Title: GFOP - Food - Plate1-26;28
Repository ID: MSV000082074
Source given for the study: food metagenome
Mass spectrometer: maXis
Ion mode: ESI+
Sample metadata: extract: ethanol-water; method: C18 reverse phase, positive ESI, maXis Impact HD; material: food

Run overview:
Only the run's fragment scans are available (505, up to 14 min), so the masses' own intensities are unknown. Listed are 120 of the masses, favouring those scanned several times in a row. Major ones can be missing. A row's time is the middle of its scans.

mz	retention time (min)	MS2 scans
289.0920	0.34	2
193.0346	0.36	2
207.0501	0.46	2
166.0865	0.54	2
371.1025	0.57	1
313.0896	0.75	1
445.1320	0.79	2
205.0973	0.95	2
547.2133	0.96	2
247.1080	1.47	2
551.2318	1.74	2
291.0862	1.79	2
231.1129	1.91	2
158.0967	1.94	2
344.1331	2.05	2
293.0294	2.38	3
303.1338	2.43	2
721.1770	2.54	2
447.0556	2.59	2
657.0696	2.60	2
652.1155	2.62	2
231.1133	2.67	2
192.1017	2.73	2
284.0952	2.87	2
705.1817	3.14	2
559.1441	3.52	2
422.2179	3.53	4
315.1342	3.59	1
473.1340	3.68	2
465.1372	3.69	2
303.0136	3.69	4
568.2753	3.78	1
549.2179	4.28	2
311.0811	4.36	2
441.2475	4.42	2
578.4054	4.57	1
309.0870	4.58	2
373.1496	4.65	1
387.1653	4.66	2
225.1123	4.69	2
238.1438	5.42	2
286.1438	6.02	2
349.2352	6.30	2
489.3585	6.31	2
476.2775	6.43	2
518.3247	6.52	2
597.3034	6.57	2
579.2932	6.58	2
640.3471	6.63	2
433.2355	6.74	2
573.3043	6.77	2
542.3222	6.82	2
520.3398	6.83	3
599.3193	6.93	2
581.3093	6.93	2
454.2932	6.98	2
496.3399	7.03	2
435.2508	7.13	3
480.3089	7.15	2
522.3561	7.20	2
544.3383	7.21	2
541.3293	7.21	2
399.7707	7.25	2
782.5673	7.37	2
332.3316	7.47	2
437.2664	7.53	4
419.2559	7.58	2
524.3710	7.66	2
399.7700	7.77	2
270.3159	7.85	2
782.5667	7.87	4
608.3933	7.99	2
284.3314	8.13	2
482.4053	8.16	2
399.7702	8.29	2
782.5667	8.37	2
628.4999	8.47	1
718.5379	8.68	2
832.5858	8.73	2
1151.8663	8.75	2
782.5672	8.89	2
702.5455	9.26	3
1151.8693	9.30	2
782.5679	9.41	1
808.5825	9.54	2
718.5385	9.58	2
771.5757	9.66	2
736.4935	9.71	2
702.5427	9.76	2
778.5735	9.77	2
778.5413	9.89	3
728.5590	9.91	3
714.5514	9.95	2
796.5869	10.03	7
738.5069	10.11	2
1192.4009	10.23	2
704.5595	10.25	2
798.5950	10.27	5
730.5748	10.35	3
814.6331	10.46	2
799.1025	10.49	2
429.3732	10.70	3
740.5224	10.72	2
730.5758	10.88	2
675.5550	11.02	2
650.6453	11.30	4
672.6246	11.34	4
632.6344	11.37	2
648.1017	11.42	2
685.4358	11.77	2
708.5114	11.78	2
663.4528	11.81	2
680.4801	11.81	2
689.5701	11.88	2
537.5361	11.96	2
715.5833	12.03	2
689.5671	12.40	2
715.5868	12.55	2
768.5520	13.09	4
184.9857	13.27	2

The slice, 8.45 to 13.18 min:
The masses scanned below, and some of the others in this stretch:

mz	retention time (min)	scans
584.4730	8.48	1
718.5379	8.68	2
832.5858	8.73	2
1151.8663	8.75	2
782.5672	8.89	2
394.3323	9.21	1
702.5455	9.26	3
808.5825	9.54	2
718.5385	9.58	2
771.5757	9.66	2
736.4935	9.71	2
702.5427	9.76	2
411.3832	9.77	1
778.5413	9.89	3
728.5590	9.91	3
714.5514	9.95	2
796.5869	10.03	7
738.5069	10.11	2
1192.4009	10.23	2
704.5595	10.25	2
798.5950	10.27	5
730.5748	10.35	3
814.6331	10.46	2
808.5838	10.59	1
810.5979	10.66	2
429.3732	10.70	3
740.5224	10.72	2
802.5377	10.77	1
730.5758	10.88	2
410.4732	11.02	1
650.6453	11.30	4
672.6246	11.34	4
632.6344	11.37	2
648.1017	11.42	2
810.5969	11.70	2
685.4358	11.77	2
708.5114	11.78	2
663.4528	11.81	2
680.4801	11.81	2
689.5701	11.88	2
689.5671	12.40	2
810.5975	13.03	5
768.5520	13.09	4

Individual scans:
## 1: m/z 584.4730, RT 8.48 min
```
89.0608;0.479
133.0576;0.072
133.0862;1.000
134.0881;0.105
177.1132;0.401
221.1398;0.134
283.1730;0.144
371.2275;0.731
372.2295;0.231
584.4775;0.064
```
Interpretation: [M+NH4]+ of C30H62O9; a weak lead is CCCCCCCCCCCCCCOCCOCCOCCOCCOCCOCCOCCOCCO or something close to it. Confidence 0.58.
Fragment ions: m/z 89.0608 C4H9O2+ | m/z 133.0862 C6H13O3+ | m/z 177.1132 C8H17O4+ | m/z 221.1398 C10H21O5+ | m/z 371.2275 C16H35O9+ | m/z 584.4775 precursor

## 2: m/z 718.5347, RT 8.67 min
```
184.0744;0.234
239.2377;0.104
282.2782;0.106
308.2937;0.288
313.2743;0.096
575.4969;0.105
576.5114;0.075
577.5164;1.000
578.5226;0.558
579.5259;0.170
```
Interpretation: The ion is C39H77NO8P+.

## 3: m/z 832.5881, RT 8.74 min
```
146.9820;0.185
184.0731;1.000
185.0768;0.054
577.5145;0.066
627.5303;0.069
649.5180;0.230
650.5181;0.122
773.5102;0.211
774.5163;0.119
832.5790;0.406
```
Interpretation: Tentative composition C46H84NNaO8P+. Confidence 0.61. Class: Glycerophospholipids.
Fragment ions: m/z 146.9820 C2H5NaO4P+ | m/z 773.5102 C43H75NaO8P+ loss of C3H9N | m/z 774.5163 C43H76NaO8P+• | m/z 832.5790 precursor

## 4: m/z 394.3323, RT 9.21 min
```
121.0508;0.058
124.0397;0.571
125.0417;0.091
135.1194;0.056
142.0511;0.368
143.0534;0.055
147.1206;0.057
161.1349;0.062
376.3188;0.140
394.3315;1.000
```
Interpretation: Fragments with one fitting formula: 124.0397 C6H6NO2+, 121.0508 C5H5N4+.

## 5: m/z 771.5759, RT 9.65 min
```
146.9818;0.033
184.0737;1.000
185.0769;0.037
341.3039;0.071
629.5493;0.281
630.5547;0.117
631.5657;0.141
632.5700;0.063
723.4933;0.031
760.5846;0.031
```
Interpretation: Tentative composition C43H81NO8P+. What was isolated is the M+1 isotope of that ion. Confidence 0.74.

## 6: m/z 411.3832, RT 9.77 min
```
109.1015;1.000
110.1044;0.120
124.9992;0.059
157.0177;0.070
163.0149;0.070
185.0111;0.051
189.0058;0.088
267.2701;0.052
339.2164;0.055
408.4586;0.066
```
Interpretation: C26H51O3+; most likely C26H50O3 as [M+H]+. No structure assigned. A better scan would help confirm this. Confidence 0.88.
Fragment ions: m/z 109.1015 C8H13+

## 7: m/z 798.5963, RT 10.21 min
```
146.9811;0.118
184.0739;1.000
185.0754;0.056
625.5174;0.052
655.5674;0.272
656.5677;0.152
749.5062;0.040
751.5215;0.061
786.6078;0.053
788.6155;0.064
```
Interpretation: Tentative composition C45H83NO8P+.

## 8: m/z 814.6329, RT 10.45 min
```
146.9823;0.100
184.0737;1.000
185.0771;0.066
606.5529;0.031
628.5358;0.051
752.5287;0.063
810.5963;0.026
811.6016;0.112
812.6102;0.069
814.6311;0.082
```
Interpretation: C46H89NO8P+; most likely C46H88NO8P as [M+H]+. No structure assigned. A better scan would help confirm this. Confidence 0.92.
Fragment ions: m/z 184.0737 C5H15NO4P+ | m/z 814.6311 precursor

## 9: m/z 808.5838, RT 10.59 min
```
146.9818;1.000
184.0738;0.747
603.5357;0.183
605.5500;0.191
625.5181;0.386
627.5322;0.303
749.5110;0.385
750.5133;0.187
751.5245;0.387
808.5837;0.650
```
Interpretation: Probably PC 36:2, C44H84NO8P, as [M+Na]+. Another ion of the same compound would help confirm this. Confidence 0.86.
Fragment ions: m/z 146.9818 C2H5NaO4P+ | m/z 627.5322 C39H72NaO4+ | m/z 749.5110 C41H75NaO8P+ loss of C3H9N | m/z 751.5245 C41H77NaO8P+ loss of C3H7N | m/z 808.5837 precursor

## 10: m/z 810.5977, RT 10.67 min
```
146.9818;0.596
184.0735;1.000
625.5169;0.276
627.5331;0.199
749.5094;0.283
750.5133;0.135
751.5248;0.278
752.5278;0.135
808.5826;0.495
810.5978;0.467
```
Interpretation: Tentative composition C46H85NO8P+. A better scan would help confirm this.

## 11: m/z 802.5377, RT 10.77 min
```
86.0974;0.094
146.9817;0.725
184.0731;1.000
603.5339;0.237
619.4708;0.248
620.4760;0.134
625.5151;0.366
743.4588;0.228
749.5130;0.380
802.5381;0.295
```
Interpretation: The ion is C44H78NNaO8P+. Confidence 0.92. Class: Glycerophospholipids. A better scan would help confirm this.
Fragment ions: m/z 86.0974 C5H12N+ | m/z 146.9817 C2H5NaO4P+ | m/z 802.5381 precursor

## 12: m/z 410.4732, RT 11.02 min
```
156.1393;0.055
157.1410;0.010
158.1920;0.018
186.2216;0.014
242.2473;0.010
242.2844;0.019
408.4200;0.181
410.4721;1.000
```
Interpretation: Tentative composition C28H60N+. A better scan would help confirm this.

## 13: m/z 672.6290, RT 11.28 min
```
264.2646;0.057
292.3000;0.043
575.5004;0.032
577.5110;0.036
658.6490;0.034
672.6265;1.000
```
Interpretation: The ion is C42H83NNaO3+. Another ion of the same compound would help confirm this.

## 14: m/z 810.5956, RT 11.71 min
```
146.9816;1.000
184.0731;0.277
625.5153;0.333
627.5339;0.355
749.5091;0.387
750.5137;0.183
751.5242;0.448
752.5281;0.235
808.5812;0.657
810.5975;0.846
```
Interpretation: Precursor loses C3H9N to 751.5242.

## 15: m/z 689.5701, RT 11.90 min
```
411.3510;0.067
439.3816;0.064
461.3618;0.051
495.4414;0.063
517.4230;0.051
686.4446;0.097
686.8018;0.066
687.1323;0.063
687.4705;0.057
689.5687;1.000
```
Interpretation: Tentative composition C41H78NaO6+.

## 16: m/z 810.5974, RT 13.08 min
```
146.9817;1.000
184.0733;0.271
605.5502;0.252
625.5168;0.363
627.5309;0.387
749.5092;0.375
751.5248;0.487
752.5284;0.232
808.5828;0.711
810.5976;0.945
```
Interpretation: Tentative composition C44H86NNaO8P+. A better scan would help confirm this. Confidence 0.87.
Fragment ions: m/z 146.9817 C2H5NaO4P+ | m/z 751.5248 C41H77NaO8P+ loss of C3H9N | m/z 810.5976 precursor

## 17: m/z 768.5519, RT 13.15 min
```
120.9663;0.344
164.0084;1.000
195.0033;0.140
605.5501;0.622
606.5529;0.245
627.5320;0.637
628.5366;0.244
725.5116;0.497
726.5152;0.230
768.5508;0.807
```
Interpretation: The ion is C41H80NNaO8P+. Confidence 0.97.
Fragment ions: m/z 164.0084 C2H8NNaO4P+ | m/z 195.0033 C3H9NaO6P+ | m/z 627.5320 C39H72NaO4+ | m/z 725.5116 C39H75NaO8P+ loss of C2H5N

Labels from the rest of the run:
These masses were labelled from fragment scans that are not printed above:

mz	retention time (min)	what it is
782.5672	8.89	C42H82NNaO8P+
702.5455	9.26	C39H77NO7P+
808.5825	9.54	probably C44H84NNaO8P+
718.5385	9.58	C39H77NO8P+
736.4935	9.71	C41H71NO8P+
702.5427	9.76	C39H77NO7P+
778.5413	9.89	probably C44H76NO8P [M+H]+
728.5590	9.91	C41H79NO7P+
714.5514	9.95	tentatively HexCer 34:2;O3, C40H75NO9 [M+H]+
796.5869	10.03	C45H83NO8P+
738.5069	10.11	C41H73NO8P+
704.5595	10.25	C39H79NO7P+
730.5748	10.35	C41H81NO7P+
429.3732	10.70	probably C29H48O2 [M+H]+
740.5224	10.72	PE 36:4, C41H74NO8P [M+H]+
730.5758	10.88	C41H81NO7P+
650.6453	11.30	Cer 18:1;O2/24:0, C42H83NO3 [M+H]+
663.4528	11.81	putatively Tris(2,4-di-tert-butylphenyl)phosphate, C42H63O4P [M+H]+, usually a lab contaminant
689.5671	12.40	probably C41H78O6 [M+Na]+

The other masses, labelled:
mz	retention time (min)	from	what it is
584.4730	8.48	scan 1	tentatively CCCCCCCCCCCCCCOCCOCCOCCOCCOCCOCCOCCOCCO or an isomer, C30H62O9 [M+NH4]+, usually a lab contaminant
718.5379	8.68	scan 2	probably C39H77NO8P+
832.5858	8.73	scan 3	tentatively C46H84NNaO8P+
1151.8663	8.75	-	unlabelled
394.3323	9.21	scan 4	unlabelled
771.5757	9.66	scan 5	perhaps an isotope peak of C43H81NO8P+
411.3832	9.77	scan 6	probably C26H50O3 [M+H]+
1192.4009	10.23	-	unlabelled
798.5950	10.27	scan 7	perhaps an isotope peak of C45H83NO8P+
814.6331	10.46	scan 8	probably C46H88NO8P [M+H]+
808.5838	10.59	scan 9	likely PC 36:2, C44H84NO8P [M+Na]+
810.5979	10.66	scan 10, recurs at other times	tentatively C46H85NO8P+ (perhaps background, or a peak's tail)
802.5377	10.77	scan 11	probably C44H78NNaO8P+
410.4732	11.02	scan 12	tentatively C28H60N+
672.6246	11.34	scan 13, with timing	probably [M+Na]+ of the molecule that gives 650.6453 (Cer 18:1;O2/24:0)
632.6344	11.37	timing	probably [M+H-H2O]+ of the molecule that gives 650.6453 (Cer 18:1;O2/24:0)
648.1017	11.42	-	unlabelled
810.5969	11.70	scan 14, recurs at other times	unlabelled (perhaps background, or a peak's tail)
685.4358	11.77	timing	probably [M+Na]+ of the molecule that gives 663.4528 (putatively Tris(2,4-di-tert-butylphenyl)phosphate), usually a lab contaminant
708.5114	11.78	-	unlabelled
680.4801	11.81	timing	probably [M+NH4]+ of the molecule that gives 663.4528 (putatively Tris(2,4-di-tert-butylphenyl)phosphate), usually a lab contaminant
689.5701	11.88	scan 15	tentatively C41H78NaO6+
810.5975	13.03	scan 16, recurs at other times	tentatively C44H86NNaO8P+ (perhaps background, or a peak's tail)
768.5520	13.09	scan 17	C41H80NNaO8P+

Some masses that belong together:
- At 11.30 min, 3 masses probably come from one molecule, Cer 18:1;O2/24:0 (C42H83NO3): 650.6453 [M+H]+, 672.6246 [M+Na]+ and 632.6344 [M+H-H2O]+.
- At 11.81 min, 3 masses probably come from one molecule, putatively Tris(2,4-di-tert-butylphenyl)phosphate (C42H63O4P), usually a lab contaminant: 663.4528 [M+H]+, 685.4358 [M+Na]+ and 680.4801 [M+NH4]+.